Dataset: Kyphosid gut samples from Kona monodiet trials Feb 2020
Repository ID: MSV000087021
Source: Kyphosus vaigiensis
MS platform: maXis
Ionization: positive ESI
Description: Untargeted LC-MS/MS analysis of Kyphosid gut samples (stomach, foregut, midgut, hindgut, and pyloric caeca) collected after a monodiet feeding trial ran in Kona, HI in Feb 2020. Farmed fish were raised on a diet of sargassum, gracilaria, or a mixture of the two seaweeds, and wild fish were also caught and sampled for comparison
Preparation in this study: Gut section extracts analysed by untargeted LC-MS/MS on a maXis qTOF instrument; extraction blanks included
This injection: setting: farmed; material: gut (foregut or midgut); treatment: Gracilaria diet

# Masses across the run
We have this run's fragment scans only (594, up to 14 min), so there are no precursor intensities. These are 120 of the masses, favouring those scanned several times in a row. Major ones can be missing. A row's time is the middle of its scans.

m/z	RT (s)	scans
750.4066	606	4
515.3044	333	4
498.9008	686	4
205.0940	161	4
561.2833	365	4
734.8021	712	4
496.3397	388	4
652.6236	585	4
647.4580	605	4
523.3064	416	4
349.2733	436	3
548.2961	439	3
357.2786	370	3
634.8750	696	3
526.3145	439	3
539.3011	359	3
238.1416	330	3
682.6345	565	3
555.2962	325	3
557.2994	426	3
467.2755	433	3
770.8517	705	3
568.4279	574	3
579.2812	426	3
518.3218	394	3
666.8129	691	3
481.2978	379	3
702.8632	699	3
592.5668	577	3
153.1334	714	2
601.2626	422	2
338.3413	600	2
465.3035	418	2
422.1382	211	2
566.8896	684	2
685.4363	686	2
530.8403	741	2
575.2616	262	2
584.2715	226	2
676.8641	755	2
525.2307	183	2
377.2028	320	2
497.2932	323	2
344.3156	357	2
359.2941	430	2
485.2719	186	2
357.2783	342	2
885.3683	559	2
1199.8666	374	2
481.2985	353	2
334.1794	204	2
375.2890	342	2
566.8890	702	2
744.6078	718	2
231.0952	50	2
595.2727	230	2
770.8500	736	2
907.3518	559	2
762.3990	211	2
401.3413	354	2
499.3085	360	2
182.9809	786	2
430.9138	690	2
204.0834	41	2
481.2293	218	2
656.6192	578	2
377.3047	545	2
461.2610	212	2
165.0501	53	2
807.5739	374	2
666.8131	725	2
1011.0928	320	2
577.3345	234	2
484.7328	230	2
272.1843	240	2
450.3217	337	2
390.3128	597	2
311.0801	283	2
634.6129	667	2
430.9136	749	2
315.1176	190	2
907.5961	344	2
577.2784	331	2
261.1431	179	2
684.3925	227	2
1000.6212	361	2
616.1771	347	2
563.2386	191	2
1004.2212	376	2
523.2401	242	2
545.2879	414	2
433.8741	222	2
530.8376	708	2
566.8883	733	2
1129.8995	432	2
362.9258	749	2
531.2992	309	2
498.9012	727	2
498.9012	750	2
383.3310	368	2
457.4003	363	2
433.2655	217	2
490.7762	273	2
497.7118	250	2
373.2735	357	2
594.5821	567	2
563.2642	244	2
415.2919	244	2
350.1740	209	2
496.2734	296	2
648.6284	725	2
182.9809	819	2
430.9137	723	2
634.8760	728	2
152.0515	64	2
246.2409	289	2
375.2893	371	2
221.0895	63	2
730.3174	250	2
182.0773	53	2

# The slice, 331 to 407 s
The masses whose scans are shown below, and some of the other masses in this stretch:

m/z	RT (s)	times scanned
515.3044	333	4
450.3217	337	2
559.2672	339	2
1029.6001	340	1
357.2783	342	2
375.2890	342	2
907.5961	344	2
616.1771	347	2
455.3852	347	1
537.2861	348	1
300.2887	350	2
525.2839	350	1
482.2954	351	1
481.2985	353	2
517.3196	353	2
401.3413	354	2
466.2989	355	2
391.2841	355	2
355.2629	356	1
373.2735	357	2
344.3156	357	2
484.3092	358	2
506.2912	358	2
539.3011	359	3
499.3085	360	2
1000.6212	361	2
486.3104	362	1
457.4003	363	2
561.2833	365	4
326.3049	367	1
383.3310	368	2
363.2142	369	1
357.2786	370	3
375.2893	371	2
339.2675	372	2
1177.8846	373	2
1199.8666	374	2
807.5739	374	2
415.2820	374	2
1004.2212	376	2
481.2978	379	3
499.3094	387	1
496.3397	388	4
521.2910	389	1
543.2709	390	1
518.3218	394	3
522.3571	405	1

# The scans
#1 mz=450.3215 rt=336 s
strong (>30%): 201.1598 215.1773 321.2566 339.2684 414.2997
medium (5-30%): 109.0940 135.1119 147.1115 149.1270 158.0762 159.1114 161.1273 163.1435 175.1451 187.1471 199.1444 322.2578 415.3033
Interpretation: Mass differences fit 2 H2O to 414.2997. Composition C26H44NO5+; not identified further. A better scan would help confirm this.

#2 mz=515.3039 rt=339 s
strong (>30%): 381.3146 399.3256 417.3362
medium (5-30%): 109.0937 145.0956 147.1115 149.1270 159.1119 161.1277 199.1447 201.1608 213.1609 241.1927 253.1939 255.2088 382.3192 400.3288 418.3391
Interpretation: Ion formula probably C27H47O7S+. This ion alone may not settle the call.

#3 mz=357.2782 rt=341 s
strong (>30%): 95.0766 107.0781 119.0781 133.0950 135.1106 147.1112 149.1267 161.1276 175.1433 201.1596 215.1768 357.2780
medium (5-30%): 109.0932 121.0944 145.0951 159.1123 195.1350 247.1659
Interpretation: Ion formula probably C24H37O2+. Much of the strong signal is not assigned to this ion.

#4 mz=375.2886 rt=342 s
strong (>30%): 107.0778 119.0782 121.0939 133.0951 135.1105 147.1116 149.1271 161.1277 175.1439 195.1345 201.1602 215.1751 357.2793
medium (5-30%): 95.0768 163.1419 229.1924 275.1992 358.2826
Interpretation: Mass differences fit H2O to 357.2793. Assigned ions: 357.2793 C24H37O2+, 275.1992 C18H27O2+. Composition C24H39O3+; not identified further. Much of the strong signal is not assigned to this ion.

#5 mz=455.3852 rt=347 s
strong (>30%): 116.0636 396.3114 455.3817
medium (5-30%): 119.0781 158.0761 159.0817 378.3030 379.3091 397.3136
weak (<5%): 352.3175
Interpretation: Mass differences fit C3H9N to 396.3114. Ion formula probably C26H51N2O4+. A better scan would help confirm this.

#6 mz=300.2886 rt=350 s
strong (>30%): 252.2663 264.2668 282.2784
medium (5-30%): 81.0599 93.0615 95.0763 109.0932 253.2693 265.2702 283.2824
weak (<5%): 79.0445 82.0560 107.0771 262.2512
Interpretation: Mass differences fit H2O to 282.2784, 2 H2O to 264.2668. Likely formula C18H37NO2 ([M+H]+, ion C18H38NO2+).

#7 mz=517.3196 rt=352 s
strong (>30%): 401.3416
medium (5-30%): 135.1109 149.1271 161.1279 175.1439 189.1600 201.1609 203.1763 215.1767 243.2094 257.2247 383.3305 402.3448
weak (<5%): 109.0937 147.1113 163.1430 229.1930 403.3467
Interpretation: Composition C27H49O7S+; not identified further. A better scan would help confirm this.

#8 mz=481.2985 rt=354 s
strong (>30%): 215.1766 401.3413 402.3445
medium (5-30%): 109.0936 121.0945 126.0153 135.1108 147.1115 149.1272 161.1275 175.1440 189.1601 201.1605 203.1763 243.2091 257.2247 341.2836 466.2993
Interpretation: Mass differences fit SO3 to 401.3413. Ion formula probably C27H45O5S+. A better scan would help confirm this. Much of the strong signal is not assigned to this ion.

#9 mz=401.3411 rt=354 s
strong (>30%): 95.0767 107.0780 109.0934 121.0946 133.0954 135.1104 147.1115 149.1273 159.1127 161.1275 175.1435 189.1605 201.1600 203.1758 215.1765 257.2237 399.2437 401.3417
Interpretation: Ion formula probably C27H45O2+. May be an in-source fragment. Much of the strong signal is not assigned to this ion.

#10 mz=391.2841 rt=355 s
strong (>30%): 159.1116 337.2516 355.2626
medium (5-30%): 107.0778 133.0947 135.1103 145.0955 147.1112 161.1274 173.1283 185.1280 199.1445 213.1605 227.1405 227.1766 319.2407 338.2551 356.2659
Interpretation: Mass differences fit 2 H2O to 355.2626, 3 H2O to 337.2516. Fragments: 355.2626 C24H35O2+, 337.2516 C24H33O+. Likely formula C24H38O4 ([M+H]+, ion C24H39O4+). Much of the strong signal is not assigned to this ion.

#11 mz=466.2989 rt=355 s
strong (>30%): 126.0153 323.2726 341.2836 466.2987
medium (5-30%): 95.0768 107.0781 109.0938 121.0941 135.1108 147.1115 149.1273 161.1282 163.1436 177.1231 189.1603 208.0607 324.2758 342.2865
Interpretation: Composition C26H44NO4S+; not identified further. A better scan would help confirm this. Much of the strong signal is not assigned to this ion.

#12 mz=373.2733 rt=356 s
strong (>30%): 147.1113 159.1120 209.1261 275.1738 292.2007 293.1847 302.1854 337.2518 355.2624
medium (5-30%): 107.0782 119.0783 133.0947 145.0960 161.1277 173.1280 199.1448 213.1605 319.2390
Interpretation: Mass differences fit H2O to 355.2624, 2 H2O to 337.2518. Fragments: 355.2624 C24H35O2+, 337.2518 C24H33O+. Ion formula probably C24H37O3+. Much of the strong signal is not assigned to this ion.

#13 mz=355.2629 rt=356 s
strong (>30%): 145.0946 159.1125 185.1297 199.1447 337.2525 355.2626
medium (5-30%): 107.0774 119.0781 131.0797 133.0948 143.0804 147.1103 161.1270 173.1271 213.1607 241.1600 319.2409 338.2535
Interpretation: Appears at about the same time as scan 10, and together they fit one molecule, C24H38O4, as [M+H]+ there and [M+H-2H2O]+ here. The ion is then C24H35O2+.

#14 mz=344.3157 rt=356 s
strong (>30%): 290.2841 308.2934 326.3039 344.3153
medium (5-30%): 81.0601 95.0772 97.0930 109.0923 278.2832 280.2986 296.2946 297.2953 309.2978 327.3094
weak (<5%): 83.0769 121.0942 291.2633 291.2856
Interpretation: Assigned product ions: 326.3039 C20H40NO2+, 308.2934 C20H38NO+, 290.2841 C20H36N+. Likely formula C20H41NO3 ([M+H]+, ion C20H42NO3+). Confidence 0.95.

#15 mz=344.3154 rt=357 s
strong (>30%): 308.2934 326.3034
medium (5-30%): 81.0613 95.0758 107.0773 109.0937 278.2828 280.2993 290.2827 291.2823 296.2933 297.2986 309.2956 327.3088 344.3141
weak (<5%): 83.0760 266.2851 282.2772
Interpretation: Mass differences fit 2 H2O to 308.2934, CH2O2 + H2O to 280.2993.

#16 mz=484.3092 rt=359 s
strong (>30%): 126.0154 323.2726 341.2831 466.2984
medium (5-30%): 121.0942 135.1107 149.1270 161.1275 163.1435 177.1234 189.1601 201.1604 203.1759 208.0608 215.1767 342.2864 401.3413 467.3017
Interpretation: Mass differences fit H2O to 466.2984. Composition C26H46NO5S+; not identified further. Much of the strong signal is not assigned to this ion.

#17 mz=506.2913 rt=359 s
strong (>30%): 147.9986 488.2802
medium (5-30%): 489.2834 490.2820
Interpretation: Mass differences fit H2O to 488.2802. Tentatively Taurolithocholic acid, CC(CCC(=O)NCCS(=O)(=O)O)C1CCC2C3CCC4CC(O)CCC4(C)C3CCC12C or a related isomer (C26H45NO5S, [M+Na]+). A better scan would help confirm this. Confidence 0.60.

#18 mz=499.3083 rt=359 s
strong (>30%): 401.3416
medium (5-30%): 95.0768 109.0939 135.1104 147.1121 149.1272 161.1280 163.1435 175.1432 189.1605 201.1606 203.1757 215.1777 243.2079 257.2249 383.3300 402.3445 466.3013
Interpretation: Ion formula probably C27H47O6S+.

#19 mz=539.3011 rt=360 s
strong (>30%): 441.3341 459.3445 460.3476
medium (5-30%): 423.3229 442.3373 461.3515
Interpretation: Mass differences fit SO3 to 459.3445. Assigned ions: 459.3445 C27H48NaO4+, 441.3341 C27H46NaO3+. Likely formula C27H48O7S ([M+Na]+, ion C27H48NaO7S+). Confidence 0.87. Class: Steroids and steroid derivatives.

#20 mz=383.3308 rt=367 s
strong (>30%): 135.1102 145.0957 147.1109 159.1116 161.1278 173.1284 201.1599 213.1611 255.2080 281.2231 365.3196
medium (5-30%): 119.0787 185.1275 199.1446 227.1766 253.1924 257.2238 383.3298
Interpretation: Mass differences fit H2O to 365.3196. Composition C27H43O+; not identified further. Much of the strong signal is not assigned to this ion.

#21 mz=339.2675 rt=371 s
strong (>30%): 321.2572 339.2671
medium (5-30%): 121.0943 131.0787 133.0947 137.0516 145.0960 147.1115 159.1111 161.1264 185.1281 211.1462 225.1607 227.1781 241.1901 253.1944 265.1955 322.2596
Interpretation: Mass differences fit H2O to 321.2572. Assigned product ions: 321.2572 C24H33+, 265.1955 C20H25+. Ion formula probably C24H35O+.

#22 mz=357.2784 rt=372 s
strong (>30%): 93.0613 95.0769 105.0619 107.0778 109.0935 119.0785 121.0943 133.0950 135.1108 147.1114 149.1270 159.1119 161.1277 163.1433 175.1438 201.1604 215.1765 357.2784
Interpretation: Composition C24H37O2+; not identified further. Much of the strong signal is not assigned to this ion.

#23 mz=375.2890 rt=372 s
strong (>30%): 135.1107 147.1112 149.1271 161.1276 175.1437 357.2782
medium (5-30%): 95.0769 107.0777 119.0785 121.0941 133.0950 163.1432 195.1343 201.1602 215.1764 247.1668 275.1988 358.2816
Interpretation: Mass differences fit H2O to 357.2782. Likely formula C24H38O3 ([M+H]+, ion C24H39O3+). Much of the strong signal is not assigned to this ion.

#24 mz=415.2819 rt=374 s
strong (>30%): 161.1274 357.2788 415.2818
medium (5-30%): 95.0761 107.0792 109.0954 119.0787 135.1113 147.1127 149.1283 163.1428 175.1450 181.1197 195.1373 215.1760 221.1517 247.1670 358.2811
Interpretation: Assigned ions: 357.2788 C24H37O2+, 195.1373 C12H19O2+, 181.1197 C9H18NaO2+. Tentatively ChenoDeoxyCholic acid, CC(CCC(=O)O)C1CCC2C3C(O)CC4CC(O)CCC4(C)C3CCC12C or a related isomer (C24H40O4, [M+Na]+).

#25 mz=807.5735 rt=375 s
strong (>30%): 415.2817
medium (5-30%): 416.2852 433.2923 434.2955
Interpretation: Elutes with scan 24, and together they fit one molecule, C24H40O4, as [M+Na]+ there and [2M+Na]+ here. The ion is then C48H80NaO8+.

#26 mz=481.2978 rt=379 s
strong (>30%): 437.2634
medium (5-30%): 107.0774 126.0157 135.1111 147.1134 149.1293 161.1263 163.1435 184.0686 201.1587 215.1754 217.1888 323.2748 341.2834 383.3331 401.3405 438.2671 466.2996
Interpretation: Mass differences fit SO3 to 401.3405. Ion formula probably C27H45O5S+. A better scan would help confirm this. Much of the strong signal is not assigned to this ion.

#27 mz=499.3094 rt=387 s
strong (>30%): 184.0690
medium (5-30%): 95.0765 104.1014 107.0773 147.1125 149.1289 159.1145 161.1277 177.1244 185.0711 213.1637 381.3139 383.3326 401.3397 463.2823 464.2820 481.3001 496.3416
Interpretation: Composition C27H47O6S+; not identified further. This ion alone may not settle the call. Much of the strong signal is not assigned to this ion.

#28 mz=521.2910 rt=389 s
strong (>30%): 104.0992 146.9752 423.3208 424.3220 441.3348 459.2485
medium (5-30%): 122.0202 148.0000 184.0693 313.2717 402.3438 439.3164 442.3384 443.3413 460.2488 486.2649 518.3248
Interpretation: Mass differences fit SO3 to 441.3348. Assigned product ions: 441.3348 C27H46NaO3+, 439.3164 C27H44NaO3+, 146.9752 C4H3O4S+. Likely formula C27H46O6S ([M+Na]+, ion C27H46NaO6S+).

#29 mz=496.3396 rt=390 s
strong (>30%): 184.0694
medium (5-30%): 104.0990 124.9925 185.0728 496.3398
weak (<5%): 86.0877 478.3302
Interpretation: Composition C24H51NO7P+; not identified further.

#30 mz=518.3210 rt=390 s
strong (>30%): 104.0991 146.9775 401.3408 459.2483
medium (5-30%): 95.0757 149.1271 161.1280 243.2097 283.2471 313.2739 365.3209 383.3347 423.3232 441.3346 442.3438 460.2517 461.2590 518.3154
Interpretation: Mass differences fit C3H9N to 459.2483. Probably LPC 16:0, C24H50NO7P, as [M+Na]+. A better scan would help confirm this. Confidence 0.72.

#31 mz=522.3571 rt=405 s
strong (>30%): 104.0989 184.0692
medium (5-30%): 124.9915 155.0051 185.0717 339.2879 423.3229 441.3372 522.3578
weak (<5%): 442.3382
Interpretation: Fragments: 423.3229 C22H48O5P+, 339.2879 C21H39O3+. Ion formula probably C26H53NO7P+.

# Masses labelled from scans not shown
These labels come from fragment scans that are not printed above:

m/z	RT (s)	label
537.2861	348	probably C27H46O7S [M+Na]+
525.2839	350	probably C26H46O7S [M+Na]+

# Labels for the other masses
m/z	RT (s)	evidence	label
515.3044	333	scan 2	tentatively C27H47O7S+
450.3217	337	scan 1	probably C26H44NO5+
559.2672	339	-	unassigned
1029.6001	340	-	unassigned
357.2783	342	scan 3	tentatively C24H37O2+ (the spectrum may be mixed)
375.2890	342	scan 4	probably C24H39O3+ (the spectrum may be mixed)
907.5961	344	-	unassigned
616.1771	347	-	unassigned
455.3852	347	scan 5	tentatively C26H51N2O4+
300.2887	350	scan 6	probably C18H37NO2 [M+H]+
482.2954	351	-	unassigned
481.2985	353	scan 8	tentatively C27H45O5S+ (the spectrum may be mixed)
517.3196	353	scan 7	probably C27H49O7S+
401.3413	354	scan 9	tentatively C27H45O2+ (the spectrum may be mixed)
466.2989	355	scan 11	probably C26H44NO4S+ (the spectrum may be mixed)
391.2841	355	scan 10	probably C24H38O4 [M+H]+ (the spectrum may be mixed)
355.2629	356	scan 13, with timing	probably [M+H-2H2O]+ of the molecule that gives 391.2841 (C24H38O4)
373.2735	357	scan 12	tentatively C24H37O3+ (the spectrum may be mixed)
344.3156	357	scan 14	probably C20H41NO3 [M+H]+
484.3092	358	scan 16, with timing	probably [M+H]+ of the molecule that gives 506.2912 (tentatively Taurolithocholic acid or an isomer)
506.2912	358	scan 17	tentatively Taurolithocholic acid or an isomer, C26H45NO5S [M+Na]+
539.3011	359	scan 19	probably C27H48O7S [M+Na]+
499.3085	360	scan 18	tentatively C27H47O6S+
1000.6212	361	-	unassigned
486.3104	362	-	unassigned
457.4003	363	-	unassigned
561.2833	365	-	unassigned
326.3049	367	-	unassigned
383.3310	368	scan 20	probably C27H43O+ (the spectrum may be mixed)
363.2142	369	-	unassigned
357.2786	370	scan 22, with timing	probably [M+H-2H2O]+ of the molecule that gives 415.2820 (tentatively ChenoDeoxyCholic acid or an isomer)
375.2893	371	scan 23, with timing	probably [M+H-H2O]+ of the molecule that gives 415.2820 (tentatively ChenoDeoxyCholic acid or an isomer)
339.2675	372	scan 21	tentatively C24H35O+
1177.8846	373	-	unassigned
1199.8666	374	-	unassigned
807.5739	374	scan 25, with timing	probably [2M+Na]+ of the molecule that gives 415.2820 (tentatively ChenoDeoxyCholic acid or an isomer)
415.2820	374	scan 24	tentatively ChenoDeoxyCholic acid or an isomer, C24H40O4 [M+Na]+
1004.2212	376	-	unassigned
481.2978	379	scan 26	tentatively C27H45O5S+ (the spectrum may be mixed)
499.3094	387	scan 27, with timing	probably [M+H]+ of the molecule that gives 521.2910 (C27H46O6S)
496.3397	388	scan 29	probably C24H51NO7P+
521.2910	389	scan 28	probably C27H46O6S [M+Na]+
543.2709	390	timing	probably [M+2Na-H]+ of the molecule that gives 521.2910 (C27H46O6S)
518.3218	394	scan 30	likely LPC 16:0, C24H50NO7P [M+Na]+
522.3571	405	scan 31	tentatively C26H53NO7P+

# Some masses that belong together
- At 355 s, 2 masses probably come from one molecule, C24H38O4: 391.2841 [M+H]+ and 355.2629 [M+H-2H2O]+.
- At 358 s, 2 masses probably come from one molecule, tentatively Taurolithocholic acid or an isomer (C26H45NO5S): 506.2912 [M+Na]+ and 484.3092 [M+H]+.
- At 374 s, 4 masses probably come from one molecule, tentatively ChenoDeoxyCholic acid or an isomer (C24H40O4): 415.2820 [M+Na]+, 375.2893 [M+H-H2O]+, 357.2786 [M+H-2H2O]+ and 807.5739 [2M+Na]+.
- At 389 s, 3 masses probably come from one molecule, C27H46O6S: 521.2910 [M+Na]+, 499.3094 [M+H]+ and 543.2709 [M+2Na-H]+.